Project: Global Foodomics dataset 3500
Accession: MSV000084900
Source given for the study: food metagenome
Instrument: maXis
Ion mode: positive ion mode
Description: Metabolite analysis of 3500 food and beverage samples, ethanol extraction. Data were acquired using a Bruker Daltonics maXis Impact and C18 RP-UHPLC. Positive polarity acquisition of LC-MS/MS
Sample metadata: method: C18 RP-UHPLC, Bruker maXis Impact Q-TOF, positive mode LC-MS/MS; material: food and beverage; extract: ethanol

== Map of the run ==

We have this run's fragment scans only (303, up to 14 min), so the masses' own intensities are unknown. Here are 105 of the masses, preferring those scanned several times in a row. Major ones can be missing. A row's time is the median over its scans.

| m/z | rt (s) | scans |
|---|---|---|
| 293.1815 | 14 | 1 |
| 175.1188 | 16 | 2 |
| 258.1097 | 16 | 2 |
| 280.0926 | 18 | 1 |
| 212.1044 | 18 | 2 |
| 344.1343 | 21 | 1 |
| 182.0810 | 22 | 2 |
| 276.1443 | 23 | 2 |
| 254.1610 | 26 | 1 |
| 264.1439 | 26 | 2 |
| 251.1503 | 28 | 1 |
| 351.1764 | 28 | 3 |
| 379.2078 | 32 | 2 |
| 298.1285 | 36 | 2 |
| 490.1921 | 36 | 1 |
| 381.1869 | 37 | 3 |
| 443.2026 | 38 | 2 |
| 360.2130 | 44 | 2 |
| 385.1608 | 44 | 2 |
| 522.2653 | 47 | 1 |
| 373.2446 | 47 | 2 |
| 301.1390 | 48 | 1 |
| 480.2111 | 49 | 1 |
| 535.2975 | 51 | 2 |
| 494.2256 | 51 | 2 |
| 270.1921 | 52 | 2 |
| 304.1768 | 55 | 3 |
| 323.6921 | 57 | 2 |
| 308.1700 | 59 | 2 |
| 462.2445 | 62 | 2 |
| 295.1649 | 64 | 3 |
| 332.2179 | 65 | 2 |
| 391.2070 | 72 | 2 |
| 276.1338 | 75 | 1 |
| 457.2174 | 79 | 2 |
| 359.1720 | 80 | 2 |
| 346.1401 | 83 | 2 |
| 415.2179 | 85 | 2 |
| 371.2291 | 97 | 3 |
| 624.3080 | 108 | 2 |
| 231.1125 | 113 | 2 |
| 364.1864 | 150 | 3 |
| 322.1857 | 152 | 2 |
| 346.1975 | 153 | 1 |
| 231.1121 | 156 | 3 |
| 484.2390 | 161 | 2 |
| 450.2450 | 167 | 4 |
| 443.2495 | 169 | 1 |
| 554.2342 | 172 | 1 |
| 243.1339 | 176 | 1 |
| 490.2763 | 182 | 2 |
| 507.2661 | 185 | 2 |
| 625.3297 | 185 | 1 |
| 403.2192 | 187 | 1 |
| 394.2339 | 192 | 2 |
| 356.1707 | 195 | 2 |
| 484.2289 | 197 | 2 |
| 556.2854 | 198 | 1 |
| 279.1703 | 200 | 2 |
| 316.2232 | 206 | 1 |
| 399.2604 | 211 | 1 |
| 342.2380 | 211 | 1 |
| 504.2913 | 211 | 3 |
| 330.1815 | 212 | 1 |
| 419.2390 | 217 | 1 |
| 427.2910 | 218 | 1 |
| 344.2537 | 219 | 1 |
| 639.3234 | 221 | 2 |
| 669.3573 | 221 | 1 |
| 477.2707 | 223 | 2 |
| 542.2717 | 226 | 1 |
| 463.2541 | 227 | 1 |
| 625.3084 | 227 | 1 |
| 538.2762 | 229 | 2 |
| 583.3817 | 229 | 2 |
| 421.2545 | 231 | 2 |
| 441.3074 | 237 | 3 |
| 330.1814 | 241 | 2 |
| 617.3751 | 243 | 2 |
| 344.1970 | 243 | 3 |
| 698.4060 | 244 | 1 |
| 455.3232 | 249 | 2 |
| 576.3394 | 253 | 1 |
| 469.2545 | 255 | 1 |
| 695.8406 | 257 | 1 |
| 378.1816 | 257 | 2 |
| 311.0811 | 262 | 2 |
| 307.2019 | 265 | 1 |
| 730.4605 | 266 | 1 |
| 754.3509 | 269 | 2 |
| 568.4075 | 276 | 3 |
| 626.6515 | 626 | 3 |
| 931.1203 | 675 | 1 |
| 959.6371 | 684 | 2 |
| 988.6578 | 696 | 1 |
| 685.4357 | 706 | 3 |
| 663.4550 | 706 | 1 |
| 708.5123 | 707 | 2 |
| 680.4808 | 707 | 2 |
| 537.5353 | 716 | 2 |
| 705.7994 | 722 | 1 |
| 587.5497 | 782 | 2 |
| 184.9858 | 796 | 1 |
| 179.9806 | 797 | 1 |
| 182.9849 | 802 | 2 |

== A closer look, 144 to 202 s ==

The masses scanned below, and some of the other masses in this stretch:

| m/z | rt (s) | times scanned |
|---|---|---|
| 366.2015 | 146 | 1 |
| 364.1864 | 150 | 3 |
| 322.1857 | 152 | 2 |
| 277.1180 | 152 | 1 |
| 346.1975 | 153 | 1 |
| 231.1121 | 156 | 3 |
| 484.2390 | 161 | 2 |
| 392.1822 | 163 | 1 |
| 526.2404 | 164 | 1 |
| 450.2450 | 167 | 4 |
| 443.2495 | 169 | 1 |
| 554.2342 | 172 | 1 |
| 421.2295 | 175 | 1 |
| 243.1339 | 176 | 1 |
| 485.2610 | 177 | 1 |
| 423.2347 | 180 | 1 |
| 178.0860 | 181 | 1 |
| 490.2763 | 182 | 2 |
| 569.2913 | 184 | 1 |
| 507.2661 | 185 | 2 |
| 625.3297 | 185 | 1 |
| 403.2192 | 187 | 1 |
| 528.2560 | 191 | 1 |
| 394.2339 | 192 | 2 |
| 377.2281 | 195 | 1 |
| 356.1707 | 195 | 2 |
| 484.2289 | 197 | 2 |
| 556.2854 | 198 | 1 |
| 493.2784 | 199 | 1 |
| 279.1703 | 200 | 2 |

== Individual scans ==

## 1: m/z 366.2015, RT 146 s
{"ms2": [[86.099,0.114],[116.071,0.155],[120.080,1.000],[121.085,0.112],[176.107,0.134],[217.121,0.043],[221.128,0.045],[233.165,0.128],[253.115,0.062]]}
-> Ion C18H28N3O5+, likely [M+H]+ of C18H27N3O5; structure open. Confidence 0.96. Class: Polypeptides.
Peak assignments: 116.071 C5H10NO2+; 120.080 C8H10N+; 176.107 C11H14NO+; 221.128 C12H17N2O2+; 233.165 C14H21N2O+
Candidates for C18H27N3O5 [M+H]+, with the chance of each: Phe-Leu-Ser, CC(C)CC(NC(=O)C(N)Cc1ccccc1)C(=O)NC(CO)C(=O)O: 0.07; Phe-Ile-Ser, CCC(C)C(NC(=O)C(N)Cc1ccccc1)C(=O)NC(CO)C(=O)O: 0.05; none of these: 0.88

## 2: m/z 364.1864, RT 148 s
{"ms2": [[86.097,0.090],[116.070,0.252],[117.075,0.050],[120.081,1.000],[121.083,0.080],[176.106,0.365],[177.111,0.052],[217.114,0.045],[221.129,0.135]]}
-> [M+H]+ of C18H25N3O5; a weak lead is Phe-Thr-Pro, CC(O)C(NC(=O)C(N)Cc1ccccc1)C(=O)N1CCCC1C(=O)O or something close to it. Confidence 0.53. Class: Carboxylic acids and derivatives.
Peak assignments: 86.097 C5H12N+; 116.070 C5H10NO2+; 120.081 C8H10N+; 176.106 C11H14NO+; 221.129 C12H17N2O2+

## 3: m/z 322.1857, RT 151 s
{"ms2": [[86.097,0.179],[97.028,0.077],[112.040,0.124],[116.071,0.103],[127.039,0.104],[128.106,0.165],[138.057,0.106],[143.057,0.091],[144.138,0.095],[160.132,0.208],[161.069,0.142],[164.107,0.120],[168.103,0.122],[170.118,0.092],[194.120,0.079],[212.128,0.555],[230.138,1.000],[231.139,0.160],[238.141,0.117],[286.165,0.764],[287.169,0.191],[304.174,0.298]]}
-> Ion C14H28NO7+, likely [M+H]+ of C14H27NO7; structure open. Confidence 0.97. Class: Carboxylic acids and derivatives.
Peak assignments: 86.097 C5H12N+; 97.028 C5H5O2+; 116.071 C5H10NO2+; 127.039 C6H7O3+; 128.106 C7H14NO+; 144.138 C8H18NO+; 160.132 C8H18NO2+; 164.107 C10H14NO+; 168.103 C9H14NO2+; 170.118 C9H16NO2+; 212.128 C11H18NO3+; 230.138 C11H20NO4+ loss of C3H8O3; 286.165 C14H24NO5+ loss of 2 H2O; 304.174 C14H26NO6+ loss of H2O
Candidates for C14H27NO7 [M+H]+, with the chance of each: CCOC(=O)C(CC(C)C)NCC(=O)C(O)C(O)C(O)CO (in silico): 0.10; none of these: 0.90

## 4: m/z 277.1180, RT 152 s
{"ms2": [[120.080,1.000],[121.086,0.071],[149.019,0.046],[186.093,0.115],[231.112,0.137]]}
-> Ion formula C14H17N2O4+; adduct and structure open. Confidence 0.96. Class: Carboxylic acids and derivatives.
Peak assignments: 120.080 C8H10N+; 231.112 C13H15N2O2+ loss of CH2O2

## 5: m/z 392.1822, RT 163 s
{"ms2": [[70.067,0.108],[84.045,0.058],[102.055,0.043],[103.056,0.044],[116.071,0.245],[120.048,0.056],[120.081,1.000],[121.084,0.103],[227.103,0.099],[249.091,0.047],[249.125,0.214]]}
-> Likely Phe-Glu-Pro, NC(Cc1ccccc1)C(=O)NC(CCC(=O)O)C(=O)N1CCCC1C(=O)O or a close isomer (C19H25N3O6, [M+H]+). Confidence 0.72. Class: Carboxylic acids and derivatives.
Peak assignments: 84.045 C4H6NO+; 102.055 C4H8NO2+; 116.071 C5H10NO2+; 120.081 C8H10N+; 227.103 C10H15N2O4+; 249.091 C17H13O2+; 249.125 C13H17N2O3+

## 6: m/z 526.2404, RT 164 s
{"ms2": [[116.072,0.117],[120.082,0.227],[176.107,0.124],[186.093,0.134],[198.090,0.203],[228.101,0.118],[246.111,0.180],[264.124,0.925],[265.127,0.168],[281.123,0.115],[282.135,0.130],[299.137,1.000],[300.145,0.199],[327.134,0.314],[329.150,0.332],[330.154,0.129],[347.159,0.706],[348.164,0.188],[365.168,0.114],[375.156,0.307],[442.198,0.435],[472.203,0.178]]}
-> Tentative composition C24H36N3O10+. This scan alone may not settle the call. Confidence 0.67.
Peak assignments: 120.082 C8H10N+; 176.107 C11H14NO+; 198.090 C10H14O4+•; 228.101 C14H14NO2+; 246.111 C14H16NO3+; 264.124 C14H18NO4+; 281.123 C11H21O8+; 282.135 C17H18N2O2+•; 299.137 C17H19N2O3+; 300.145 C14H22NO6+; 329.150 C18H21N2O4+; 347.159 C18H23N2O5+; 375.156 C19H23N2O6+; 442.198 C23H28N3O6+; 472.203 C21H32N2O10+•
Candidates for C24H35N3O10 [M+H]+, with the chance of each: CC(O)C(NC(=O)C1CCCN1C(=O)C(Cc1ccccc1)NCC(=O)C(O)C(O)C(O)CO)C(=O)O (in silico): 0.10; none of these: 0.90

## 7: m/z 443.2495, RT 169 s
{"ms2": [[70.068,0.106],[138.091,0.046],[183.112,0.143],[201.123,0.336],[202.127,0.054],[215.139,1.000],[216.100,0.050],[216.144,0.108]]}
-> Ion C20H35N4O7+, likely [M+H]+ of C20H34N4O7; structure open. Confidence 0.98. Class: Polypeptides.
Peak assignments: 138.091 C8H12NO+; 183.112 C9H15N2O2+; 201.123 C9H17N2O3+; 215.139 C10H19N2O3+
Candidates for C20H34N4O7 [M+H]+, with the chance of each: CC(C)C(NC(=O)C1CCCN1C(=O)C(NC(=O)C(N)CCC(=O)O)C(C)C)C(=O)O (in silico): 0.20; none of these: 0.80

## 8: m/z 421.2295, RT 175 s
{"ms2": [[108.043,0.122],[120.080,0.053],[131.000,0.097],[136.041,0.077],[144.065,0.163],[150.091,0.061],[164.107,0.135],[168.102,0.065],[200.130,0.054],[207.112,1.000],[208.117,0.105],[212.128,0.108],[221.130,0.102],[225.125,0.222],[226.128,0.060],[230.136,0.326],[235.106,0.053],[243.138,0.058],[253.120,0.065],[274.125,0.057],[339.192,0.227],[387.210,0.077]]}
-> By mass alone: 164.107 C10H14NO+, 144.065 C6H10NO3+, 120.080 C8H10N+.

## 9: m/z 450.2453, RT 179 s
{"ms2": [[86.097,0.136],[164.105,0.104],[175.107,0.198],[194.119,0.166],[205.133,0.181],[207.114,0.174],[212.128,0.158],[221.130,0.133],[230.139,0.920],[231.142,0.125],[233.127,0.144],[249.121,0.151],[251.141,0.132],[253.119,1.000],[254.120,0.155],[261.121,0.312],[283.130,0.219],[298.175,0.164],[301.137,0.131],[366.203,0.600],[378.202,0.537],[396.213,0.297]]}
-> Reads as magnesium adduct ion (MgC18H39N4O5Cl+). Confidence 0.74.

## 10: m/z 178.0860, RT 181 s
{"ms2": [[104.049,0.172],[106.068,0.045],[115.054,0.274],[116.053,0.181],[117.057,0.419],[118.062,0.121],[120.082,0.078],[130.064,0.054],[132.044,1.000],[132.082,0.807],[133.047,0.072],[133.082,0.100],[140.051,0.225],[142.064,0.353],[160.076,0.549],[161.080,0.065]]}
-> Ion C10H12NO2+, likely [M+H]+ of C10H11NO2; structure open. Confidence 0.97.
Peak assignments: 104.049 C7H6N+ loss of C3H6O2; 115.054 C9H7+ loss of CH5NO2; 117.057 C8H7N+•; 130.064 C9H8N+ loss of CH4O2; 132.044 C8H6NO+ loss of C2H6O; 132.082 C9H10N+ loss of CH2O2; 160.076 C10H10NO+ loss of H2O
Candidates for C10H11NO2 [M+H]+, with the chance of each: 3-hydroxy-1,3,4,5-tetrahydro-1-benzazepin-2-one, O=C1Nc2ccccc2CCC1O: 0.15; 3-(2-hydroxyethyl)-1,3-dihydroindol-2-one, O=C1Nc2ccccc2C1CCO: 0.04; none of these: 0.81

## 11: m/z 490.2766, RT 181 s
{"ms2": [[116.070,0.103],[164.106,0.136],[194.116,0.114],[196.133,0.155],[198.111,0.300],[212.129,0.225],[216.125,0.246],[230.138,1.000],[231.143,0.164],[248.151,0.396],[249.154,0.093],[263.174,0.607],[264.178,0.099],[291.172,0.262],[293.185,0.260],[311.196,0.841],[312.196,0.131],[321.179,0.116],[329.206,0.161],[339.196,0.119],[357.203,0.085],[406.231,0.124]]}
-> Ion C22H40N3O9+, likely [M+H]+ of C22H39N3O9; structure open. Confidence 0.90. Class: Carboxylic acids and derivatives.
Peak assignments: 116.070 C5H10NO2+; 196.133 C11H18NO2+; 212.129 C11H18NO3+; 216.125 C13H16N2O+•; 230.138 C11H20NO4+; 248.151 C11H22NO5+; 263.174 C15H23N2O2+; 293.185 C16H25N2O3+; 311.196 C16H27N2O4+; 312.196 C20H26NO2+; 329.206 C16H29N2O5+; 357.203 C17H29N2O6+

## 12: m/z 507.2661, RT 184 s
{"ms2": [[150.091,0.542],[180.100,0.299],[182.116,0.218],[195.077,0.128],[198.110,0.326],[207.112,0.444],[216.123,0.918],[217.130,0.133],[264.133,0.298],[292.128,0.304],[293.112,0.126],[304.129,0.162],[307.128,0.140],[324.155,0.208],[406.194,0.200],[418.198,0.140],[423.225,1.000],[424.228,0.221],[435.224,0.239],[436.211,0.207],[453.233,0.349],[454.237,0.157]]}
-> Precursor loses 3 H2O to 453.233. By mass alone: 150.091 C9H12NO+.

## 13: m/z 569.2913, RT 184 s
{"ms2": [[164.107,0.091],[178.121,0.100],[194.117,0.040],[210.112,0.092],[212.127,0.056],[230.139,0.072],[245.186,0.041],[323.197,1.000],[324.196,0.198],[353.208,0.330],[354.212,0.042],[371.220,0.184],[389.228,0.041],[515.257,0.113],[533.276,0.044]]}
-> Tentative composition C23H42N6NaO9+. This ion alone may not settle the call. Confidence 0.64.
Peak assignments: 164.107 C10H14NO+; 178.121 C9H17NNaO+; 194.117 C11H16NO2+; 210.112 C11H16NO3+; 212.127 C11H18NO3+; 245.186 C12H25N2O3+

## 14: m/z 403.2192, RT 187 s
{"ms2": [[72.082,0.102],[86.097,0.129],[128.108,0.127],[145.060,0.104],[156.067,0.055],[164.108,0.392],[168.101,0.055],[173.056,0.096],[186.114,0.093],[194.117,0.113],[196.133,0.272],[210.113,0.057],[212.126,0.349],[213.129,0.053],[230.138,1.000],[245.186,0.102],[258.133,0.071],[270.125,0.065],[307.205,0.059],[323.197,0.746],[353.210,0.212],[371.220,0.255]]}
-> By mass alone: 164.108 C10H14NO+, 145.060 C5H9N2O3+, 128.108 C7H14NO+, 86.097 C5H12N+.

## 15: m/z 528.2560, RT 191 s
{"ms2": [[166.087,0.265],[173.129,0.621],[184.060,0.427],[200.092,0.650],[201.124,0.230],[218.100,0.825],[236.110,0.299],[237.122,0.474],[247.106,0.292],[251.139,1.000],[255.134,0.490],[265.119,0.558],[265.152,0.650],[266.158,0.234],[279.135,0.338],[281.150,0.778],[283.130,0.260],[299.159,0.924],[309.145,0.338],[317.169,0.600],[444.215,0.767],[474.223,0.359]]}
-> Precursor loses 3 H2O to 474.223. By mass alone: 166.087 C9H12NO2+.

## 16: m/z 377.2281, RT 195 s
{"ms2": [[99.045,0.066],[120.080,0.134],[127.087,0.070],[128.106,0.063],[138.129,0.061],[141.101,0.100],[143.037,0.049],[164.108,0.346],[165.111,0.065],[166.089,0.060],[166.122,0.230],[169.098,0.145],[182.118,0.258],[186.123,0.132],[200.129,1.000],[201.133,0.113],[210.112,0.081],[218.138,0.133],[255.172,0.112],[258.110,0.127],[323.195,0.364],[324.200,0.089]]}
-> Ion C17H33N2O7+, likely [M+H]+ of C17H32N2O7; structure open. Confidence 0.79.
Peak assignments: 120.080 C8H10N+; 127.087 C6H11N2O+; 128.106 C7H14NO+; 141.101 C7H13N2O+; 164.108 C10H14NO+; 166.122 C10H16NO+; 169.098 C8H13N2O2+; 182.118 C10H16NO2+; 200.129 C10H18NO3+; 218.138 C10H20NO4+; 255.172 C13H23N2O3+; 258.110 C12H18O6+•; 323.195 C17H27N2O4+ loss of 3 H2O

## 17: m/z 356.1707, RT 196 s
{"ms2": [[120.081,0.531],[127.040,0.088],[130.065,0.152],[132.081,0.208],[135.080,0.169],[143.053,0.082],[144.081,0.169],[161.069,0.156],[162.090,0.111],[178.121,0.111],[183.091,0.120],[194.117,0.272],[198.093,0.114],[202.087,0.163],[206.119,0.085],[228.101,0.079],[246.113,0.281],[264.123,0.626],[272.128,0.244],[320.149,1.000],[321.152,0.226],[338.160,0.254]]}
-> Ion C17H26NO7+, likely [M+H]+ of C17H25NO7; structure open. Confidence 0.97. Class: Carboxylic acids and derivatives.
Peak assignments: 120.081 C8H10N+; 130.065 C9H8N+; 132.081 C9H10N+; 135.080 C9H11O+; 144.081 C10H10N+; 194.117 C11H16NO2+; 228.101 C14H14NO2+; 246.113 C14H16NO3+; 264.123 C14H18NO4+ loss of C3H8O3; 272.128 C16H18NO3+; 320.149 C17H22NO5+ loss of 2 H2O; 338.160 C17H24NO6+ loss of H2O

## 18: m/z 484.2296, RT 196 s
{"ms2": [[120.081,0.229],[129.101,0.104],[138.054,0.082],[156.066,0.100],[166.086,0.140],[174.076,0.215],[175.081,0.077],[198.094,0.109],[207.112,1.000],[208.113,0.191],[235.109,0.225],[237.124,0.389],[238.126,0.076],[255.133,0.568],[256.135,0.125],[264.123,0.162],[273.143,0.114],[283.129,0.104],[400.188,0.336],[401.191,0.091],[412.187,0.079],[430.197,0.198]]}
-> Precursor loses 3 H2O to 430.197. By mass alone: 156.066 C7H10NO3+, 120.081 C8H10N+. Possible markers: 120.081 (phenylalanine immonium).

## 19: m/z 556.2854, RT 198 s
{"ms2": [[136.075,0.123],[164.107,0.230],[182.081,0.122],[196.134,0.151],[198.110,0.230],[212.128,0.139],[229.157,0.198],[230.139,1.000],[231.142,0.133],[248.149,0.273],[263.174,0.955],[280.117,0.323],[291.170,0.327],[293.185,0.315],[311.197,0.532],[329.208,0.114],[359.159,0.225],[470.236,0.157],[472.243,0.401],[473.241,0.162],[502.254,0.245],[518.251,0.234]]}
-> Precursor loses 3 H2O to 502.254. By mass alone: 164.107 C10H14NO+.

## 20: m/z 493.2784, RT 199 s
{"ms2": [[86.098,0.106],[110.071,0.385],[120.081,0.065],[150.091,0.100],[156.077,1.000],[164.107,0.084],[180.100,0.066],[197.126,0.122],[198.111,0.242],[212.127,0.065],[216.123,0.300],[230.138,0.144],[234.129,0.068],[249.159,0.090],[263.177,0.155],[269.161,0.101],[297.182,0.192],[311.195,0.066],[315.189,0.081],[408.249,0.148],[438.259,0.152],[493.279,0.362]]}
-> By mass alone: 120.081 C8H10N+, 110.071 C5H8N3+. Possible markers: 110.071 (histidine immonium).

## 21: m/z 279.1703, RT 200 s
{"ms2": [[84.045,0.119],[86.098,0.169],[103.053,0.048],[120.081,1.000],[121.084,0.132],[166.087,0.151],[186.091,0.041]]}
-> Ion formula C15H23N2O3+; adduct and structure open. Confidence 1.00. Class: Carboxylic acids and derivatives.
Peak assignments: 84.045 C4H6NO+; 103.053 C8H7+; 120.081 C8H10N+; 166.087 C9H12NO2+; 186.091 C12H12NO+

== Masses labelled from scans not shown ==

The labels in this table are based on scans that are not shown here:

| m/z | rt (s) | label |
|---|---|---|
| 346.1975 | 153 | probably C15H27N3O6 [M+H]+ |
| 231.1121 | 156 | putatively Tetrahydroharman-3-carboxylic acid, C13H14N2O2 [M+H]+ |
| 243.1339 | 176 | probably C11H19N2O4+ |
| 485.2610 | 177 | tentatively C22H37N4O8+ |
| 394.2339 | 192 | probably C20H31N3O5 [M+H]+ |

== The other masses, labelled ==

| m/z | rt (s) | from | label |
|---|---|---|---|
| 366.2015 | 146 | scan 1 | probably C18H27N3O5 [M+H]+ |
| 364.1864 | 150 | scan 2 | tentatively Phe-Thr-Pro or an isomer, C18H25N3O5 [M+H]+ |
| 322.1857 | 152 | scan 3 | probably C14H27NO7 [M+H]+ |
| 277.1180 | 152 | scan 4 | C14H17N2O4+ |
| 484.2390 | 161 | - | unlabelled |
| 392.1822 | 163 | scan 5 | likely Phe-Glu-Pro or an isomer, C19H25N3O6 [M+H]+ |
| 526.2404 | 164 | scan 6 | tentatively C24H36N3O10+ |
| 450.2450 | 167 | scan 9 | probably a magnesium adduct ion |
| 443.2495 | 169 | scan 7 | probably C20H34N4O7 [M+H]+ |
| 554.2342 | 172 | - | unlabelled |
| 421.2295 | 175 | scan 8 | unlabelled |
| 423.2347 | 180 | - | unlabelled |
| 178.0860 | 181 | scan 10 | probably C10H11NO2 [M+H]+ |
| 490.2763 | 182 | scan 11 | probably C22H39N3O9 [M+H]+ |
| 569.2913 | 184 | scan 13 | tentatively C23H42N6NaO9+ |
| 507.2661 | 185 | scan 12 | unlabelled |
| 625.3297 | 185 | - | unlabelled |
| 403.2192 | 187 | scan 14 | unlabelled |
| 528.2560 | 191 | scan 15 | unlabelled |
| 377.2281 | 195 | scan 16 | probably C17H32N2O7 [M+H]+ |
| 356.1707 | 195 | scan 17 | probably C17H25NO7 [M+H]+ |
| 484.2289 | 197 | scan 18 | unlabelled |
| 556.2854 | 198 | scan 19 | unlabelled |
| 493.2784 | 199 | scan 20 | unlabelled |
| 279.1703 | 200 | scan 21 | C15H23N2O3+ |